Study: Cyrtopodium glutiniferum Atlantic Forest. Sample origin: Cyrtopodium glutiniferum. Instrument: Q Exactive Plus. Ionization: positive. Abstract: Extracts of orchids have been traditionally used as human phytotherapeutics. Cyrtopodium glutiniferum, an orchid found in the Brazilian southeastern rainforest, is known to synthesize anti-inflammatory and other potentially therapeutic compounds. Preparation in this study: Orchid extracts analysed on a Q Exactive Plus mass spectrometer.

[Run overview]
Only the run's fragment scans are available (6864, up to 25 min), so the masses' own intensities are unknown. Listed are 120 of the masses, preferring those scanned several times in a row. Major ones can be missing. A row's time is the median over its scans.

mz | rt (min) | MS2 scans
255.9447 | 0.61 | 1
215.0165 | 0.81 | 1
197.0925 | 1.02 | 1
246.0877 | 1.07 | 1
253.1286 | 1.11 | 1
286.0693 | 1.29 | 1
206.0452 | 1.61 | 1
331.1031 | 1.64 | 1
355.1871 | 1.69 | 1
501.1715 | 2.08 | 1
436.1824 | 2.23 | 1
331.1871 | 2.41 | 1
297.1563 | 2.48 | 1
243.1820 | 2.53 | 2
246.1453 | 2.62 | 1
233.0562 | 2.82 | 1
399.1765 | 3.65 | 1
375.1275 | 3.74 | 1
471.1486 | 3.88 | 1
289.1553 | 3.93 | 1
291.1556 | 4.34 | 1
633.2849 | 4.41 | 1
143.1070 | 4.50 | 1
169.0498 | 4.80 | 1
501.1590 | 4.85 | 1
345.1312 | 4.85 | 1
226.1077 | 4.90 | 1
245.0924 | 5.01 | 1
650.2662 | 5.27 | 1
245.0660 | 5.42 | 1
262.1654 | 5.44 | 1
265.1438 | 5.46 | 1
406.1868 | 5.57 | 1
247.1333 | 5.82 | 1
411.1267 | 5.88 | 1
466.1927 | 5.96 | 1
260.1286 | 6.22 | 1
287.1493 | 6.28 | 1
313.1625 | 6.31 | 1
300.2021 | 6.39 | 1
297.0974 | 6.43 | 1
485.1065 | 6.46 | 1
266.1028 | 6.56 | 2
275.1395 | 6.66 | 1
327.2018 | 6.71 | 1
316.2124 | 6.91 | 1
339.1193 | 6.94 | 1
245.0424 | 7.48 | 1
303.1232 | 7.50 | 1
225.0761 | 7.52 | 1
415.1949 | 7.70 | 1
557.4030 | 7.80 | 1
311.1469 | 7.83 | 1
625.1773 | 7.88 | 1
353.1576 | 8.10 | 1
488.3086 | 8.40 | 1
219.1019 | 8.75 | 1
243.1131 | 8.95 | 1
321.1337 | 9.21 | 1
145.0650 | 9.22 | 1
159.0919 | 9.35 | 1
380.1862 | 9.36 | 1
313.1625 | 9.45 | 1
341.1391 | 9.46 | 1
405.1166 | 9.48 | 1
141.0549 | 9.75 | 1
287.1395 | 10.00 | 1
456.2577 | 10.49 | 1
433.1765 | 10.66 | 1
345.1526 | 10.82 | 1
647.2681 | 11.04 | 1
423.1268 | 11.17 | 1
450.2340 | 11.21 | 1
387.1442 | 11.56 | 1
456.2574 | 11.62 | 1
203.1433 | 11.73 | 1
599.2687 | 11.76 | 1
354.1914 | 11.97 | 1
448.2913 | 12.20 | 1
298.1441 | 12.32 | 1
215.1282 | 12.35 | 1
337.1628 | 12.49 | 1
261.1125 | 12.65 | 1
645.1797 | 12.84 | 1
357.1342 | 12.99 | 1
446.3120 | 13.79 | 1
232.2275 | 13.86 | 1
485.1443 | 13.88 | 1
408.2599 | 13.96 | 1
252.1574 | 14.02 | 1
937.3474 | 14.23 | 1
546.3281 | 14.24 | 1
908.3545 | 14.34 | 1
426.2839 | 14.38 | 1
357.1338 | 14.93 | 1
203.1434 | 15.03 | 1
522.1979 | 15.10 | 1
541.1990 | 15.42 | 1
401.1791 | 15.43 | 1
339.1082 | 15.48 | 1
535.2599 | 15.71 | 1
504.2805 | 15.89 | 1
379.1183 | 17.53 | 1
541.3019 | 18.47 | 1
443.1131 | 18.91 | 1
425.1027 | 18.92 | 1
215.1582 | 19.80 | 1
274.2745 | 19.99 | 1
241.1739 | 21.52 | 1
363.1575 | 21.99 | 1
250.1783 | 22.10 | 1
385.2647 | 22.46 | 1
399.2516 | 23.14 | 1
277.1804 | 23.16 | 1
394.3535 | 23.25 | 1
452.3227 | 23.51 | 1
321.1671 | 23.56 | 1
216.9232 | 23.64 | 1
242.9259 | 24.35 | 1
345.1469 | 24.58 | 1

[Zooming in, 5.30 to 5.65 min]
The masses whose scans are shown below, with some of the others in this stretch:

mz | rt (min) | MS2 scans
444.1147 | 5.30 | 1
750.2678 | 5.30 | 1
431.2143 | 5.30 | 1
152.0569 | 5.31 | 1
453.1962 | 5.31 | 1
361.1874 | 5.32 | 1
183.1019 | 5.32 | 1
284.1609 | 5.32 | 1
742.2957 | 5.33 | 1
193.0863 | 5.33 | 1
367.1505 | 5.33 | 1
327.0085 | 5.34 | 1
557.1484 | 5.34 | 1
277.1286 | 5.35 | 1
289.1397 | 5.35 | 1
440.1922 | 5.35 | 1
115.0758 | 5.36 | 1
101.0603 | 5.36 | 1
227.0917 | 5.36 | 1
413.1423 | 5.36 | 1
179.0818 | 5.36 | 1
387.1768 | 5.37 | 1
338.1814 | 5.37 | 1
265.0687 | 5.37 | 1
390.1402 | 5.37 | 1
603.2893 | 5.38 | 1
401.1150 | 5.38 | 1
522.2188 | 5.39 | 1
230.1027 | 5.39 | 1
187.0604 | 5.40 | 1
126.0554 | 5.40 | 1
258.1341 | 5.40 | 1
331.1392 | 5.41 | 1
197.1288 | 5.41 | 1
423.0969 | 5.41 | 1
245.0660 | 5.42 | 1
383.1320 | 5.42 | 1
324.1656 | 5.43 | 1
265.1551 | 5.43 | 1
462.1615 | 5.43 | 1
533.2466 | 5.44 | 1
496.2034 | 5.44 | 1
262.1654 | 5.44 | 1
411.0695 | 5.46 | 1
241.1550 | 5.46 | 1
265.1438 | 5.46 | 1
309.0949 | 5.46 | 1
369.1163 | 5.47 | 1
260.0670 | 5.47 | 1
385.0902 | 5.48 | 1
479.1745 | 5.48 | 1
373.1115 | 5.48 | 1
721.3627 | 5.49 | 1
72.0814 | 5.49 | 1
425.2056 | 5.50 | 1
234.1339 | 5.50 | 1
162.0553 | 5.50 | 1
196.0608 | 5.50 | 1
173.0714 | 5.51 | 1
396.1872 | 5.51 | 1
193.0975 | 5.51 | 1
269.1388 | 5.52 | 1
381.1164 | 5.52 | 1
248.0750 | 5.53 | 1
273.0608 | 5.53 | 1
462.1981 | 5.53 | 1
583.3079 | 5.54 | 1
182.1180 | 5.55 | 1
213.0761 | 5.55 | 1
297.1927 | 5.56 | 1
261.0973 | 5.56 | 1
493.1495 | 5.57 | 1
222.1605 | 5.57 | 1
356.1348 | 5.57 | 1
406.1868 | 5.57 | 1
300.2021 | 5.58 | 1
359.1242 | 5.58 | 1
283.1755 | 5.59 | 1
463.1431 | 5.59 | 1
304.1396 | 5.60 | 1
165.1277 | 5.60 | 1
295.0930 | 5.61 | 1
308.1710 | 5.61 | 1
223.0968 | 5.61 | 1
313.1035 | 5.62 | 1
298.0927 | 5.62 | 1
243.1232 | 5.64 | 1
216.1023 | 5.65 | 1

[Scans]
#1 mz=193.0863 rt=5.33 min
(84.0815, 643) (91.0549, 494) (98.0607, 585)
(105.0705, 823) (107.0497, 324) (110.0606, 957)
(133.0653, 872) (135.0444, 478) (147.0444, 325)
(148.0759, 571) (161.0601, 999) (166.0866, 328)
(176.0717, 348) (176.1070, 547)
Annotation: Mass differences fit CH4O to 161.0601, C2H6O to 147.0444, C2H4O2 to 133.0653. Small ions: 107.0497 C7H7O+, 105.0705 C8H9+, 98.0607 C5H8NO+, 91.0549 C7H7+, 84.0815 C5H10N+. Possible markers: 91.0549 (benzyl or tropylium), 84.0815 (lysine or pipecolate immonium).

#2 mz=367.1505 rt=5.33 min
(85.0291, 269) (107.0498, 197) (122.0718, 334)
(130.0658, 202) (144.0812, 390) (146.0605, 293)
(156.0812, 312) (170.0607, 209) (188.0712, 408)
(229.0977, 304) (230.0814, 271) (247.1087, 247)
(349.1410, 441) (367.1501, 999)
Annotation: Mass differences fit H2O to 349.1410. Ranked ion formulas (unconfirmed): C17H23N2O7+ 0.93. Top candidate: [M+H]+ of C17H22N2O7. Assuming C17H23N2O7+: peaks explained: 349.1410 C17H21N2O6+, 247.1087 C13H15N2O3+, 230.0814 C13H12NO3+, 229.0977 C13H13N2O2+, 188.0712 C11H10NO2+, 170.0607 C11H8NO+, 156.0812 C11H10N+, 146.0605 C9H8NO+, 144.0812 C10H10N+, 130.0658 C9H8N+, 107.0498 C7H7O+, 85.0291 C4H5O2+.

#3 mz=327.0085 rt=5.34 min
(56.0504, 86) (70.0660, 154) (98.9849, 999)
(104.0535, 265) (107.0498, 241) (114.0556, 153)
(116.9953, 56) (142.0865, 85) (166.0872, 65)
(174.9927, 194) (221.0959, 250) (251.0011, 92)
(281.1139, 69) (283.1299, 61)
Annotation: Small ions: 114.0556 C5H8NO2+, 107.0498 C7H7O+.

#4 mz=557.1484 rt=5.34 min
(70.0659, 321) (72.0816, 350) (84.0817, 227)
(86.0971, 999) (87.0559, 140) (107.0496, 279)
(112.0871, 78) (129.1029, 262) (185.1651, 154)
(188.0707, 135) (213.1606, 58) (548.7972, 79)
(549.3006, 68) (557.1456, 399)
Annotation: Small ions: 129.1029 C6H13N2O+, 112.0871 C5H10N3+, 107.0496 C7H7O+, 87.0559 C3H7N2O+, 86.0971 C5H12N+, 84.0817 C5H10N+, 72.0816 C4H10N+, 70.0659 C4H8N+. Possible markers: 86.0971 (leucine or isoleucine immonium), 84.0817 (lysine or pipecolate immonium), 70.0659 (proline immonium).

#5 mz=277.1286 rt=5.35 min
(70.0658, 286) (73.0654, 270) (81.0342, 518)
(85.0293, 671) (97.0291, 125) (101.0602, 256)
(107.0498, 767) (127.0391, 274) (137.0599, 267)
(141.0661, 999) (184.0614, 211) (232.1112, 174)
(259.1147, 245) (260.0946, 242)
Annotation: Small ions: 101.0602 C5H9O2+, 97.0291 C5H5O2+, 85.0293 C4H5O2+, 81.0342 C5H5O+, 73.0654 C4H9O+, 70.0658 C4H8N+. Possible markers: 70.0658 (proline immonium).

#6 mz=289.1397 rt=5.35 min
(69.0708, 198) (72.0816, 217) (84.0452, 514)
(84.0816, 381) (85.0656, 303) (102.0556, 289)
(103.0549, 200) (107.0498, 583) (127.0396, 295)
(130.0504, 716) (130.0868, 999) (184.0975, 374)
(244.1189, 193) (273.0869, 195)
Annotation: C12H21N2O6+; most likely C12H20N2O6 as [M+H]+. No structure assigned. Likely class: Carboxylic acids and derivatives.
Peak assignments:
- 244.1189 C11H18NO5+ (CH3NO lost)
- 184.0975 C9H14NO3+
- 130.0868 C6H12NO2+
- 130.0504 C5H8NO3+
- 127.0396 C6H7O3+
- 107.0498 C7H7O+
- 103.0549 C8H7+
- 102.0556 C4H8NO2+
- 85.0656 C5H9O+
- 84.0816 C5H10N+
- 84.0452 C4H6NO+
- 72.0816 C4H10N+
- 69.0708 C5H9+

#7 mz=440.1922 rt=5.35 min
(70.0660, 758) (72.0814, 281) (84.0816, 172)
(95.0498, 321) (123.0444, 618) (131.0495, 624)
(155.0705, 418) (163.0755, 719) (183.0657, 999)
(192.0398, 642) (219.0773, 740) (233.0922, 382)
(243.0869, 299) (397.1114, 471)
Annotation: The ion is C21H30NO9+.
Peak assignments:
- 243.0869 C11H15O6+
- 183.0657 C9H11O4+
- 163.0755 C10H11O2+
- 155.0705 C8H11O3+
- 131.0495 C9H7O+
- 123.0444 C7H7O2+
- 95.0498 C6H7O+

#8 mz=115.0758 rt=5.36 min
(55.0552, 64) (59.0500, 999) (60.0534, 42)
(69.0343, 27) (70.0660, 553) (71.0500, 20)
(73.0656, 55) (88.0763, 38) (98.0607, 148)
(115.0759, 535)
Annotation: Small ions: 73.0656 C4H9O+, 70.0660 C4H8N+. Possible markers: 70.0660 (proline immonium).

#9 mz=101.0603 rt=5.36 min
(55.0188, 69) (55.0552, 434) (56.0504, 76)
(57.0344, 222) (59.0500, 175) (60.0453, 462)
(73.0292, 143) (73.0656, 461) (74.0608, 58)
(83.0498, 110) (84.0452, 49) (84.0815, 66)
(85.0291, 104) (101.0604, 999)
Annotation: Mass differences fit CO to 73.0656, C2H4 to 73.0292, C2H2O to 59.0500, CH2O2 to 55.0552. Small ions: 85.0291 C4H5O2+, 83.0498 C5H7O+, 73.0656 C4H9O+, 73.0292 C3H5O2+.

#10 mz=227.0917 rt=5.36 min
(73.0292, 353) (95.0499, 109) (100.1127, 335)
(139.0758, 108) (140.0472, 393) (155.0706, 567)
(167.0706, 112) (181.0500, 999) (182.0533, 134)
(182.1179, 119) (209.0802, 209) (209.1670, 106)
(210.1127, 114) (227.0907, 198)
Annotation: [M+H]+ of C11H14O5; best candidate, uncertain: COc1cc(C(=O)CCO)cc(OC)c1O. Likely class: Organooxygen compounds.
Peak assignments:
- 227.0907 C11H15O5+ precursor
- 181.0500 C9H9O4+ (C2H6O lost)
- 167.0706 C9H11O3+ (C2H4O2 lost)
- 155.0706 C8H11O3+ (C3H4O2 lost)
- 140.0472 C7H8O3+•
- 139.0758 C8H11O2+ (C3H4O3 lost)
- 95.0499 C6H7O+
- 73.0292 C3H5O2+
Ranked candidates for C11H14O5 [M+H]+:
- COc1cc(C(=O)CCO)cc(OC)c1O: 0.63
- other: 0.37

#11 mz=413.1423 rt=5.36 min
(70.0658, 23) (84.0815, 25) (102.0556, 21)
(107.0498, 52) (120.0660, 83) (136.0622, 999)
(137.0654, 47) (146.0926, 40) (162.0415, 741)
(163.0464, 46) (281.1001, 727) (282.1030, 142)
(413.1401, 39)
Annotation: Level 2: N6-Threonylcarbamoyladenosine | C15H20N6O8 | [M+H]+ | CC(O)C(NC(=O)Nc1ncnc2c1ncn2C1OC(CO)C(O)C1O)C(=O)O. Class: Purine nucleosides.
Peak assignments:
- 413.1401 C15H21N6O8+ precursor
- 136.0622 C5H6N5+ protonated adenine
- 120.0660 C4H10NO3+
- 102.0556 C4H8NO2+

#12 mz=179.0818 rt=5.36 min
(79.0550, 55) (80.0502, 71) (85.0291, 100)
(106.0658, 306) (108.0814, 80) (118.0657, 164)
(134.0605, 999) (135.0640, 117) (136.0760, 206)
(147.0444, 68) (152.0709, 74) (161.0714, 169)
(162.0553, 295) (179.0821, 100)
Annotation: The ion is C9H11N2O2+.
Peak assignments:
- 179.0821 C9H11N2O2+ precursor
- 162.0553 C9H8NO2+ (NH3 lost)
- 161.0714 C9H9N2O+ (H2O lost)
- 152.0709 C8H10NO2+ (HCN lost)
- 136.0760 C8H10NO+ (HNCO lost)
- 134.0605 C8H8NO+ (CH3NO lost)
- 118.0657 C8H8N+ (CH3NO2 lost)
- 108.0814 C7H10N+ (C2HNO2 lost)
- 106.0658 C7H8N+ (C2H3NO2 lost)
- 85.0291 C4H5O2+ (C5H6N2 lost)
- 80.0502 C5H6N+ (C4H5NO2 lost)
- 79.0550 C6H7+

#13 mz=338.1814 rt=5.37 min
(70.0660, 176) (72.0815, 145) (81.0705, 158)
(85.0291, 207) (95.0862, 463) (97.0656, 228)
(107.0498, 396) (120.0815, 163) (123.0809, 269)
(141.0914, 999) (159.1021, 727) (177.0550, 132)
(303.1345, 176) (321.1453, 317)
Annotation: C14H28NO8+; most likely C14H24O8 as [M+NH4]+. No structure assigned.
Peak assignments:
- 177.0550 C10H9O3+
- 159.1021 C8H15O3+
- 141.0914 C8H13O2+
- 123.0809 C8H11O+
- 107.0498 C7H7O+
- 97.0656 C6H9O+
- 95.0862 C7H11+
- 85.0291 C4H5O2+
- 81.0705 C6H9+

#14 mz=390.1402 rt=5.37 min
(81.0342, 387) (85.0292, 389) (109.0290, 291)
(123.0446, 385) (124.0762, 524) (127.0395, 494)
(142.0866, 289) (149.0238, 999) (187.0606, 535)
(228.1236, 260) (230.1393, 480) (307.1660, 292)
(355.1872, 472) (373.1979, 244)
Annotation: Ion formula probably C16H24NO10+.
Peak assignments:
- 230.1393 C11H20NO4+
- 228.1236 C11H18NO4+
- 187.0606 C8H11O5+
- 149.0238 C8H5O3+
- 127.0395 C6H7O3+
- 123.0446 C7H7O2+
- 109.0290 C6H5O2+
- 85.0292 C4H5O2+
- 81.0342 C5H5O+

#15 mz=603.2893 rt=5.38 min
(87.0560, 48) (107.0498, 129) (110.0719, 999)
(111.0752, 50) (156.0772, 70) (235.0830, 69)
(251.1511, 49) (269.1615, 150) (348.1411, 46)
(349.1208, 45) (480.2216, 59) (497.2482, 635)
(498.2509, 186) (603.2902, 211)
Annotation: C27H39N8O8+; most likely C27H38N8O8 as [M+H]+. No structure assigned. Likely class: Polypeptides.
Peak assignments:
- 603.2902 C27H39N8O8+ precursor
- 497.2482 C20H33N8O7+
- 480.2216 C20H30N7O7+
- 349.1208 C20H17N2O4+
- 156.0772 C6H10N3O2+
- 110.0719 C5H8N3+
- 107.0498 C7H7O+
- 87.0560 C3H7N2O+

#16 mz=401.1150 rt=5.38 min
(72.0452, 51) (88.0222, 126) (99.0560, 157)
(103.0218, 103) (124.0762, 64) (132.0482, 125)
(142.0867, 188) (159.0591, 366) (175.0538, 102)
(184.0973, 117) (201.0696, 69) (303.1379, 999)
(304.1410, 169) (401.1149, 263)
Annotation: C13H26N2O8PS+; most likely C13H25N2O8PS as [M+H]+. No structure assigned. Likely class: Carboxylic acids and derivatives.
Peak assignments:
- 401.1149 C13H26N2O8PS+ precursor
- 303.1379 C13H23N2O4S+ (H3PO4 lost)
- 201.0696 C8H13N2O2S+
- 184.0973 C9H14NO3+
- 175.0538 C6H11N2O2S+
- 159.0591 C6H11N2OS+
- 142.0867 C7H12NO2+
- 132.0482 C5H10NOS+
- 124.0762 C7H10NO+
- 103.0218 C4H7OS+
- 99.0560 C4H7N2O+
- 88.0222 C3H6NS+
- 72.0452 C3H6NO+
Ranked candidates for C13H25N2O8PS [M+H]+:
- S-acetylphosphopantotheine, CC(=O)SCCNC(=O)CCNC(=O)C(O)C(C)(C)COP(=O)(O)O: 0.60
- other: 0.40

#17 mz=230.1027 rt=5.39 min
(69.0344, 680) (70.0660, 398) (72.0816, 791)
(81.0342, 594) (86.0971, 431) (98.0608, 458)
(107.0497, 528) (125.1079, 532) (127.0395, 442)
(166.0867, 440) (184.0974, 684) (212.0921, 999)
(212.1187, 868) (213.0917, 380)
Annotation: The ion is C10H16NO5+.
Peak assignments:
- 212.0921 C10H14NO4+ (H2O lost)
- 184.0974 C9H14NO3+ (CH2O2 lost)
- 166.0867 C9H12NO2+ (CH2O2 + H2O lost)
- 127.0395 C6H7O3+
- 107.0497 C7H7O+
- 98.0608 C5H8NO+
- 86.0971 C5H12N+
- 81.0342 C5H5O+
- 72.0816 C4H10N+
- 70.0660 C4H8N+
- 69.0344 C4H5O+

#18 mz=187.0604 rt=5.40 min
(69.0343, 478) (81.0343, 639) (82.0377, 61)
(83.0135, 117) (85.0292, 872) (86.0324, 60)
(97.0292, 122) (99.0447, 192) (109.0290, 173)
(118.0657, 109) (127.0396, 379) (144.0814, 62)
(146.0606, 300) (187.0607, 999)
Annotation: The ion is C8H11O5+. Possibly formed in the source.
Peak assignments:
- 187.0607 C8H11O5+ precursor
- 127.0396 C6H7O3+ (C2H4O2 lost)
- 109.0290 C6H5O2+ (C2H6O3 lost)
- 99.0447 C5H7O2+ (C3H4O3 lost)
- 97.0292 C5H5O2+ (C3H6O3 lost)
- 85.0292 C4H5O2+
- 83.0135 C4H3O2+
- 81.0343 C5H5O+
- 69.0343 C4H5O+

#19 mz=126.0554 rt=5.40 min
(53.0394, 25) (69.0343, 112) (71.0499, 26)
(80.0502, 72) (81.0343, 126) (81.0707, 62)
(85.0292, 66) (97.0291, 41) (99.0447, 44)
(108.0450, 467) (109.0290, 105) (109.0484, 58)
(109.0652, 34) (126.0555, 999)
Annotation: The ion is C6H8NO2+.
Peak assignments:
- 126.0555 C6H8NO2+ precursor
- 109.0290 C6H5O2+ (NH3 lost)
- 108.0450 C6H6NO+ (H2O lost)
- 99.0447 C5H7O2+ (HCN lost)
- 97.0291 C5H5O2+ (CH3N lost)
- 85.0292 C4H5O2+ (C2H3N lost)
- 81.0343 C5H5O+ (CH3NO lost)
- 80.0502 C5H6N+ (CH2O2 lost)
- 71.0499 C4H7O+ (C2HNO lost)
- 69.0343 C4H5O+ (C2H3NO lost)
- 53.0394 C4H5+ (C2H3NO2 lost)

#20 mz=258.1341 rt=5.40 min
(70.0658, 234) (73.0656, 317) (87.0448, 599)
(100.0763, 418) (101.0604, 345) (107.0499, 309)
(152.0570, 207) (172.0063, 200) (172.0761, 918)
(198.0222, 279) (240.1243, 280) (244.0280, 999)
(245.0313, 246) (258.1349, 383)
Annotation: C12H20NO5+; most likely C12H19NO5 as [M+H]+. No structure assigned.
Peak assignments:
- 258.1349 C12H20NO5+ precursor
- 240.1243 C12H18NO4+ (H2O lost)
- 172.0761 C11H10NO+
- 152.0570 C4H10NO5+
- 107.0499 C7H7O+
- 101.0604 C5H9O2+
- 100.0763 C5H10NO+
- 87.0448 C4H7O2+
- 73.0656 C4H9O+
- 70.0658 C4H8N+

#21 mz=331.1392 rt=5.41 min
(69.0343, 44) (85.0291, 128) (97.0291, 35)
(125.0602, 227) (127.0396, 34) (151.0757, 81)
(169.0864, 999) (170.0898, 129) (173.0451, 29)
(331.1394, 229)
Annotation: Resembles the [M+H]+ spectrum of 2-methyl-3-[(2S,3R,4S,5S,6R)-3,4,5-trihydroxy-6-(hydroxymethyl)oxan-2-yl]oxypyran-4-one (Cc1occc(=O)c1OC1OC(CO)C(O)C(O)C1O, m/z 289.0918); the precursor differs by +C3H6. (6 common, 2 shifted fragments) That gives C15H22O8 ([M+H]+). The scaffold is a hypothesis.
Peak assignments:
- 331.1394 C15H23O8+ precursor
- 169.0864 C9H13O3+
- 151.0757 C9H11O2+
- 127.0396 C6H7O3+
- 97.0291 C5H5O2+
- 85.0291 C4H5O2+
- 69.0343 C4H5O+

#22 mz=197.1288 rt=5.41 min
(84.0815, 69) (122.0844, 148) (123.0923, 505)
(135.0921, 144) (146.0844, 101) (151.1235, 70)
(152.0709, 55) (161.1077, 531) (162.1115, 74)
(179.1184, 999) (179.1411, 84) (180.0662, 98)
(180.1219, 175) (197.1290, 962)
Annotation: C10H17N2O2+; most likely C10H16N2O2 as [M+H]+. No structure assigned.
Peak assignments:
- 197.1290 C10H17N2O2+ precursor
- 179.1184 C10H15N2O+ (H2O lost)
- 161.1077 C10H13N2+ (2 H2O lost)
- 152.0709 C8H10NO2+ (C2H7N lost)
- 151.1235 C9H15N2+ (CH2O2 lost)
- 146.0844 C9H10N2+•
- 135.0921 C8H11N2+ (C2H6O2 lost)
- 123.0923 C7H11N2+ (C3H6O2 lost)
- 122.0844 C7H10N2+•
- 84.0815 C5H10N+

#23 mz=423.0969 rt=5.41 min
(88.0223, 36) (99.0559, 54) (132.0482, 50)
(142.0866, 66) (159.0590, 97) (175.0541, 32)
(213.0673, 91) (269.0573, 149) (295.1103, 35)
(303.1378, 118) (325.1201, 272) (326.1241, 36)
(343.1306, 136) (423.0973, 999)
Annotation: Appears at about the same time as scan 16, and the two masses fit one molecule, C13H25N2O8PS, as [M+H]+ there and [M+Na]+ here. Likely S-acetylphosphopantotheine, CC(=O)SCCNC(=O)CCNC(=O)C(O)C(C)(C)COP(=O)(O)O (C13H25N2O8PS, [M+Na]+).
Peak assignments:
- 423.0973 C13H25N2NaO8PS+ precursor
- 343.1306 C13H24N2NaO5S+ (HPO3 lost)
- 325.1201 C13H22N2NaO4S+ (H3PO4 lost)
- 295.1103 C12H20N2NaO3S+
- 269.0573 C9H14N2NaO4S+
- 175.0541 C6H11N2O2S+
- 159.0590 C6H11N2OS+
- 142.0866 C7H12NO2+
- 132.0482 C5H10NOS+
- 99.0559 C4H7N2O+
- 88.0223 C3H6NS+
Ranked candidates for C13H25N2O8PS [M+Na]+:
- S-acetylphosphopantotheine, CC(=O)SCCNC(=O)CCNC(=O)C(O)C(C)(C)COP(=O)(O)O: 0.71
- other: 0.29

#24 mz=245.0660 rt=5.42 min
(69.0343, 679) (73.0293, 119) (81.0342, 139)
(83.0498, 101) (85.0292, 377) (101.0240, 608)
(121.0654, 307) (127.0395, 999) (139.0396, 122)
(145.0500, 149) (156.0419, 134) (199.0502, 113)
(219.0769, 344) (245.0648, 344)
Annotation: The ion is C10H13O7+.
Peak assignments:
- 245.0648 C10H13O7+ precursor
- 156.0419 C7H8O4+•
- 145.0500 C6H9O4+
- 139.0396 C7H7O3+
- 127.0395 C6H7O3+
- 121.0654 C8H9O+
- 101.0240 C4H5O3+
- 85.0292 C4H5O2+
- 83.0498 C5H7O+
- 81.0342 C5H5O+
- 73.0293 C3H5O2+
- 69.0343 C4H5O+
Ranked candidates for C10H16O9 [M+H-2H2O]+:
- O=C(O)CCC(=O)OCC1OC(O)C(O)C(O)C1O: 0.16
- other: 0.84

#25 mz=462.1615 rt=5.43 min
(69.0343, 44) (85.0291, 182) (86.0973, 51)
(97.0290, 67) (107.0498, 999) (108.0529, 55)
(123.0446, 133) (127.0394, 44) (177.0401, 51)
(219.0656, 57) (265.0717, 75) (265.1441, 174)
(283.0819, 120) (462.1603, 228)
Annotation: Ion formula probably C19H28NO12+.
Peak assignments:
- 462.1603 C19H28NO12+ precursor
- 283.0819 C13H15O7+
- 265.1441 C15H21O4+
- 265.0717 C13H13O6+
- 219.0656 C12H11O4+
- 177.0401 C6H9O6+
- 127.0394 C6H7O3+
- 123.0446 C7H7O2+
- 107.0498 C7H7O+
- 97.0290 C5H5O2+
- 85.0291 C4H5O2+
- 69.0343 C4H5O+

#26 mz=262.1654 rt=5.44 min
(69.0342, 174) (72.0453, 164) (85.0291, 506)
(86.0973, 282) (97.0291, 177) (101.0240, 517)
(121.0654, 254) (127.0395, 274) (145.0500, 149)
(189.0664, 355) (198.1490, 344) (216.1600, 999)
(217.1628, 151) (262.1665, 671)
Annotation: C12H24NO5+; most likely C12H23NO5 as [M+H]+. No structure assigned.
Peak assignments:
- 262.1665 C12H24NO5+ precursor
- 216.1600 C11H22NO3+ (CH2O2 lost)
- 198.1490 C11H20NO2+ (CH2O2 + H2O lost)
- 145.0500 C6H9O4+
- 127.0395 C6H7O3+
- 121.0654 C8H9O+
- 101.0240 C4H5O3+
- 97.0291 C5H5O2+
- 86.0973 C5H12N+
- 85.0291 C4H5O2+
- 72.0453 C3H6NO+
- 69.0342 C4H5O+

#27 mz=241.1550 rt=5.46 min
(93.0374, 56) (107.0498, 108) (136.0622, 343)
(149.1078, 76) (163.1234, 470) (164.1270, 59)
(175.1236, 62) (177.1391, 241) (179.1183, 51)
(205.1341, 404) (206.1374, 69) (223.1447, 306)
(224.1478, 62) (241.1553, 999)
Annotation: C12H21N2O3+; most likely C12H20N2O3 as [M+H]+. No structure assigned. Likely class: Diazines.
Peak assignments:
- 241.1553 C12H21N2O3+ precursor
- 223.1447 C12H19N2O2+ (H2O lost)
- 205.1341 C12H17N2O+ (2 H2O lost)
- 179.1183 C10H15N2O+ (C2H6O2 lost)
- 177.1391 C11H17N2+ (CH2O2 + H2O lost)
- 175.1236 C11H15N2+
- 163.1234 C10H15N2+ (C2H6O3 lost)
- 149.1078 C9H13N2+ (C3H8O3 lost)
- 107.0498 C7H7O+
Ranked candidates for C12H20N2O3 [M+H]+:
- 4-(5-butylpyrazin-2-yl)butane-1,2,3-triol, CCCCc1cnc(CC(O)C(O)CO)cn1: 0.21
- 4-(6-butylpyrazin-2-yl)butane-1,2,3-triol, CCCCc1cncc(CC(O)C(O)CO)n1: 0.11
- other: 0.68

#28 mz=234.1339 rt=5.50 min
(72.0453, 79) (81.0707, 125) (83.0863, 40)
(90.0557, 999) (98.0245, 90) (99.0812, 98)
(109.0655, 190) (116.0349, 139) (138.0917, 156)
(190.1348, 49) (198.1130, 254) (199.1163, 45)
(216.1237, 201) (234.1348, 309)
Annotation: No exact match. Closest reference: pantothenic acid, CC(C)(CO)C(O)C(=O)NCCC(=O)O ([M+H]+ 220.1179), shifted by +14.0157 (+CH2). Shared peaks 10, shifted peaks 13. Likely C10H19NO5, observed as [M+H]+. Suggests one more CH2 (methylated form or homolog). The link is tentative.
Peak assignments:
- 234.1348 C10H20NO5+ precursor
- 216.1237 C10H18NO4+ (H2O lost)
- 198.1130 C10H16NO3+ (2 H2O lost)
- 138.0917 C8H12NO+
- 116.0349 C4H6NO3+
- 109.0655 C7H9O+
- 99.0812 C6H11O+
- 98.0245 C4H4NO2+
- 90.0557 C3H8NO2+
- 83.0863 C6H11+
- 81.0707 C6H9+
- 72.0453 C3H6NO+

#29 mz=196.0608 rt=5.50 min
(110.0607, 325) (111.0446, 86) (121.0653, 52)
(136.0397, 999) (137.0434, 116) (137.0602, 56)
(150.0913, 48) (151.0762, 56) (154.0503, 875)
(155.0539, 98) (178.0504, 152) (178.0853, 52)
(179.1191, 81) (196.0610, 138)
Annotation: C9H10NO4+; most likely C9H9NO4 as [M+H]+. No structure assigned. Likely class: Benzene and substituted derivatives.
Peak assignments:
- 196.0610 C9H10NO4+ precursor
- 178.0504 C9H8NO3+ (H2O lost)
- 154.0503 C7H8NO3+ (C2H2O lost)
- 137.0602 C8H9O2+ (CHNO2 lost)
- 136.0397 C7H6NO2+ (C2H4O2 lost)
- 121.0653 C8H9O+ (CHNO3 lost)
- 111.0446 C6H7O2+ (C3H3NO2 lost)
- 110.0607 C6H8NO+ (C3H2O3 lost)
Ranked candidates for C9H9NO4 [M+H]+:
- 3-Acetamido-4-hydroxybenzoic acid, CC(=O)Nc1cc(C(=O)O)ccc1O: 0.16
- 4-acetamido-3-hydroxybenzoic acid, CC(=O)Nc1ccc(C(=O)O)cc1O: 0.04
- other: 0.80

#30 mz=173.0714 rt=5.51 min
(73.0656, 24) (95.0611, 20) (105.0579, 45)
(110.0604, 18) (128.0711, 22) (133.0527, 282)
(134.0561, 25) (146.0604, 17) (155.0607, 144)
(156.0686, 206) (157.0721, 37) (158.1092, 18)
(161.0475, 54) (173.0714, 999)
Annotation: C10H9N2O+; most likely C10H8N2O as [M+H]+. No structure assigned.
Peak assignments:
- 173.0714 C10H9N2O+ precursor
- 156.0686 C10H8N2+•
- 155.0607 C10H7N2+ (H2O lost)
- 146.0604 C9H8NO+ (HCN lost)
- 133.0527 C8H7NO+•
- 105.0579 C7H7N+•
Ranked candidates for C10H8N2O [M+H]+:
- 4-quinolylaldoxime, ON=Cc1ccnc2ccccc12: 0.10
- other: 0.90

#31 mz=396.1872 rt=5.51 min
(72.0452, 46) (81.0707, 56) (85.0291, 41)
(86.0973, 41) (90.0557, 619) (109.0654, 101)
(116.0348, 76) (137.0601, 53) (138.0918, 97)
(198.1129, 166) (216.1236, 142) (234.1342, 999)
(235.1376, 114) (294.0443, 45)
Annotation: C16H30NO10+; most likely C16H29NO10 as [M+H]+. No structure assigned. Likely class: Fatty Acyls.
Peak assignments:
- 234.1342 C10H20NO5+
- 216.1236 C10H18NO4+
- 198.1129 C10H16NO3+
- 138.0918 C8H12NO+
- 137.0601 C8H9O2+
- 116.0348 C4H6NO3+
- 109.0654 C7H9O+
- 90.0557 C3H8NO2+
- 86.0973 C5H12N+
- 85.0291 C4H5O2+
- 81.0707 C6H9+
- 72.0452 C3H6NO+

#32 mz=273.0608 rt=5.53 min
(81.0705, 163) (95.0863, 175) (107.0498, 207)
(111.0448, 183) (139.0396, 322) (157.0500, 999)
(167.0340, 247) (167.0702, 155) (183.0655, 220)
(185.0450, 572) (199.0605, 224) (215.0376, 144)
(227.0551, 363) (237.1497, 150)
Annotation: Ion formula probably C11H13O8+.
Peak assignments:
- 199.0605 C9H11O5+ (C2H2O3 lost)
- 185.0450 C8H9O5+ (C3H4O3 lost)
- 183.0655 C9H11O4+ (C2H2O4 lost)
- 167.0702 C9H11O3+
- 167.0340 C8H7O4+
- 157.0500 C7H9O4+
- 139.0396 C7H7O3+
- 111.0448 C6H7O2+
- 107.0498 C7H7O+
- 95.0863 C7H11+
- 81.0705 C6H9+

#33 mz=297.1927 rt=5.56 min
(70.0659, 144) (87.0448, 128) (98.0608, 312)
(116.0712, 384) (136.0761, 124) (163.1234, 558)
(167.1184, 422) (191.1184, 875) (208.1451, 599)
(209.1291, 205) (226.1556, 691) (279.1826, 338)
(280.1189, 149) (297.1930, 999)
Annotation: C14H25N4O3+; most likely C14H24N4O3 as [M+H]+. No structure assigned.
Peak assignments:
- 297.1930 C14H25N4O3+ precursor
- 279.1826 C14H23N4O2+ (H2O lost)
- 226.1556 C11H20N3O2+ (C3H5NO lost)
- 209.1291 C11H17N2O2+ (C3H8N2O lost)
- 208.1451 C11H18N3O+ (C3H7NO2 lost)
- 191.1184 C11H15N2O+
- 167.1184 C9H15N2O+
- 163.1234 C10H15N2+
- 136.0761 C8H10NO+
- 116.0712 C5H10NO2+
- 98.0608 C5H8NO+
- 87.0448 C4H7O2+
- 70.0659 C4H8N+

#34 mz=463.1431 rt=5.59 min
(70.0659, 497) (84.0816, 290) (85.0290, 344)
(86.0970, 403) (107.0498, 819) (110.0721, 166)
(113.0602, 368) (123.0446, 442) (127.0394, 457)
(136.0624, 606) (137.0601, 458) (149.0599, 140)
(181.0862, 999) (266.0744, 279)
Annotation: Small ions: 136.0624 C5H6N5+, 127.0394 C6H7O3+, 123.0446 C7H7O2+, 113.0602 C6H9O2+, 110.0721 C5H8N3+, 107.0498 C7H7O+, 86.0970 C5H12N+, 85.0290 C4H5O2+, 84.0816 C5H10N+, 70.0659 C4H8N+. Possible markers: 136.0624 (protonated adenine), 110.0721 (histidine immonium), 86.0970 (leucine or isoleucine immonium).

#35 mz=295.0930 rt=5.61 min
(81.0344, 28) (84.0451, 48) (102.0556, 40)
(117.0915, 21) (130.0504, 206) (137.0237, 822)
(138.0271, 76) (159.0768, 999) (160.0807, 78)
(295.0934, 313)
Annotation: Ion formula probably C13H15N2O6+.
Peak assignments:
- 295.0934 C13H15N2O6+ precursor
- 159.0768 C6H11N2O3+
- 137.0237 C7H5O3+
- 130.0504 C5H8NO3+
- 84.0451 C4H6NO+

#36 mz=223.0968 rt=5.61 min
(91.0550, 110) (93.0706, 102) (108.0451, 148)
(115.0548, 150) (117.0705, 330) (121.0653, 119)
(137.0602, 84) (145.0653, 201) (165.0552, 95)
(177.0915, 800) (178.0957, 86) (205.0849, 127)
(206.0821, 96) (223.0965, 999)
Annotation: C12H15O4+; most likely C12H14O4 as [M+H]+. No structure assigned.
Peak assignments:
- 223.0965 C12H15O4+ precursor
- 177.0915 C11H13O2+ (CH2O2 lost)
- 165.0552 C9H9O3+ (C3H6O lost)
- 145.0653 C10H9O+ (C2H6O3 lost)
- 137.0602 C8H9O2+ (C4H6O2 lost)
- 121.0653 C8H9O+
- 117.0705 C9H9+
- 115.0548 C9H7+
- 93.0706 C7H9+
- 91.0550 C7H7+

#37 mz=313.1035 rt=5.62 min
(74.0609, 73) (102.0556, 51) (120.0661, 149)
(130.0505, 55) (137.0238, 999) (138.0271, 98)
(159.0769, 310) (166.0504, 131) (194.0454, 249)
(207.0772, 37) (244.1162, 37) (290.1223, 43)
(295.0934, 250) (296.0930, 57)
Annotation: Tentatively CC(O)C(NC(=O)CNC(=O)c1cccc(O)c1O)C(=O)O or a related isomer (C13H16N2O7, [M+H]+). Likely class: Carboxylic acids and derivatives.
Peak assignments:
- 295.0934 C13H15N2O6+ (H2O lost)
- 194.0454 C9H8NO4+
- 166.0504 C8H8NO3+
- 159.0769 C6H11N2O3+
- 137.0238 C7H5O3+
- 130.0505 C5H8NO3+
- 120.0661 C4H10NO3+
- 102.0556 C4H8NO2+
- 74.0609 C3H8NO+
Ranked candidates for C13H16N2O7 [M+H]+:
- CC(O)C(NC(=O)CNC(=O)c1cccc(O)c1O)C(=O)O: 0.47
- other: 0.53

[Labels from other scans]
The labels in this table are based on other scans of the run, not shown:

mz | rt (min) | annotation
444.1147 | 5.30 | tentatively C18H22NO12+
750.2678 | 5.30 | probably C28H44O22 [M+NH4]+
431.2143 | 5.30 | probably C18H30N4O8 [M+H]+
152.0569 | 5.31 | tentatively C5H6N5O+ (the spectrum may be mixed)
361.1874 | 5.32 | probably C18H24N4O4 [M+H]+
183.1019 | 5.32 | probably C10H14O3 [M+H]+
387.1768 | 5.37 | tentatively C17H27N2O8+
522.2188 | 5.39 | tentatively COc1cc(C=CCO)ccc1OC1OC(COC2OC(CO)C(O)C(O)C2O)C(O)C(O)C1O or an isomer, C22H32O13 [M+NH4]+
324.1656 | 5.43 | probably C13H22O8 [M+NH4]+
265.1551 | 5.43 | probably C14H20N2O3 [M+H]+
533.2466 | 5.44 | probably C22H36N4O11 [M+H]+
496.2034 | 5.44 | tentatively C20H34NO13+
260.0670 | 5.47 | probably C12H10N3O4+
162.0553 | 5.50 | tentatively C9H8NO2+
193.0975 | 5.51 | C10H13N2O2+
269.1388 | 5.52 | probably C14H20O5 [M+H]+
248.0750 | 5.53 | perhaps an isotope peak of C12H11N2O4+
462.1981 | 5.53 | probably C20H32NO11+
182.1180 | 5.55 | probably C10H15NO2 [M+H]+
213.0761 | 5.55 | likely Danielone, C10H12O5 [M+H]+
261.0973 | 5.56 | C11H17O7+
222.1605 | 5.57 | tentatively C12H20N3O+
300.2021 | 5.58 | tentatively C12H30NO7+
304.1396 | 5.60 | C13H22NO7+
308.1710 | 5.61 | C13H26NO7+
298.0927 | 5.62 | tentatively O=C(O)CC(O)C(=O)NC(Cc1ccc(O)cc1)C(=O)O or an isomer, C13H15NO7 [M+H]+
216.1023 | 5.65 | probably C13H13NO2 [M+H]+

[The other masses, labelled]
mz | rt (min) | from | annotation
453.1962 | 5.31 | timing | probably [M+Na]+ of the molecule that gives 431.2143 (C18H30N4O8)
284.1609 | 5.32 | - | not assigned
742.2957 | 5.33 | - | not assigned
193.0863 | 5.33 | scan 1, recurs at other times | not assigned (perhaps background, or a peak's tail)
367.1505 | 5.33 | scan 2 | not assigned
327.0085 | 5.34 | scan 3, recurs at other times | not assigned (perhaps background, or a peak's tail)
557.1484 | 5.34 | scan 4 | not assigned
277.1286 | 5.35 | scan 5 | not assigned
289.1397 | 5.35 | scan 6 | probably C12H20N2O6 [M+H]+
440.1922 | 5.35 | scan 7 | C21H30NO9+
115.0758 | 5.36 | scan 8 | not assigned
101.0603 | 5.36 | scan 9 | not assigned
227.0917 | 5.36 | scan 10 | tentatively COc1cc(C(=O)CCO)cc(OC)c1O, C11H14O5 [M+H]+
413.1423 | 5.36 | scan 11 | putatively N6-Threonylcarbamoyladenosine, C15H20N6O8 [M+H]+
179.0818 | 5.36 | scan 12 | C9H11N2O2+
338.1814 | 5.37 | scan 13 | probably C14H24O8 [M+NH4]+
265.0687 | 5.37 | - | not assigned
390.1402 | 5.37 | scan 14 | tentatively C16H24NO10+
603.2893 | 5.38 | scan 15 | probably C27H38N8O8 [M+H]+
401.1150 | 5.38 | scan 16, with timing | probably [M+H]+ of the molecule that gives 423.0969 (likely S-acetylphosphopantotheine)
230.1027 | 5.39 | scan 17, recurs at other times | C10H16NO5+ (perhaps background, or a peak's tail)
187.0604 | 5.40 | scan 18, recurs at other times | C8H11O5+ (perhaps background, or a peak's tail)
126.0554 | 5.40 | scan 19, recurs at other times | C6H8NO2+ (perhaps background, or a peak's tail)
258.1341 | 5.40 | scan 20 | probably C12H19NO5 [M+H]+
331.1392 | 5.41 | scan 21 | probably C15H22O8 [M+H]+
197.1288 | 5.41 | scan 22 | probably C10H16N2O2 [M+H]+
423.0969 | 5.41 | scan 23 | likely S-acetylphosphopantotheine, C13H25N2O8PS [M+Na]+
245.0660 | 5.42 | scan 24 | C10H13O7+
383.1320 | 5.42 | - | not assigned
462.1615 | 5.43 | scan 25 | tentatively C19H28NO12+
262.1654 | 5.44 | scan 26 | probably C12H23NO5 [M+H]+
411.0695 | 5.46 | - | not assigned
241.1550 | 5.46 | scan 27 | probably C12H20N2O3 [M+H]+
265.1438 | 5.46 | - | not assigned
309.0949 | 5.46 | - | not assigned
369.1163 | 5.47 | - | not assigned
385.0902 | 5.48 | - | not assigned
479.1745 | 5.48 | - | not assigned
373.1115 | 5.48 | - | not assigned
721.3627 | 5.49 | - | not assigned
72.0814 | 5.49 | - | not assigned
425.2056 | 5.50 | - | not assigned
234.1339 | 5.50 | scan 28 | probably C10H19NO5 [M+H]+
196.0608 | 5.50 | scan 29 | probably C9H9NO4 [M+H]+
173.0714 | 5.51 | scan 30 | probably C10H8N2O [M+H]+
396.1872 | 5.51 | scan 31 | probably C16H29NO10 [M+H]+
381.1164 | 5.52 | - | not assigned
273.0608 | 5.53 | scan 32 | tentatively C11H13O8+
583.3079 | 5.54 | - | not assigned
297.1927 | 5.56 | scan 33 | probably C14H24N4O3 [M+H]+
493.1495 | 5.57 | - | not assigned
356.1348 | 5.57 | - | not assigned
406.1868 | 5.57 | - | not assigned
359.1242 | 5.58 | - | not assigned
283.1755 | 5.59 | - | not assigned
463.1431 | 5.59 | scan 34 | not assigned
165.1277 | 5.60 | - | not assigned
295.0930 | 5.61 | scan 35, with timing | probably [M+H-H2O]+ of the molecule that gives 313.1035 (tentatively CC(O)C(NC(=O)CNC(=O)c1cccc(O)c1O)C(=O)O or an isomer)
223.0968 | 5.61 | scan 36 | probably C12H14O4 [M+H]+
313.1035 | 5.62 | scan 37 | tentatively CC(O)C(NC(=O)CNC(=O)c1cccc(O)c1O)C(=O)O or an isomer, C13H16N2O7 [M+H]+
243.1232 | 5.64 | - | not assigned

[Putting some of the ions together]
- At 5.30 min, 2 masses probably come from one molecule, C18H30N4O8: 431.2143 [M+H]+ and 453.1962 [M+Na]+.
- At 5.41 min, 2 masses probably come from one molecule, likely S-acetylphosphopantotheine (C13H25N2O8PS): 423.0969 [M+Na]+ and 401.1150 [M+H]+.
- At 5.62 min, 2 masses probably come from one molecule, tentatively CC(O)C(NC(=O)CNC(=O)c1cccc(O)c1O)C(=O)O or an isomer (C13H16N2O7): 313.1035 [M+H]+ and 295.0930 [M+H-H2O]+.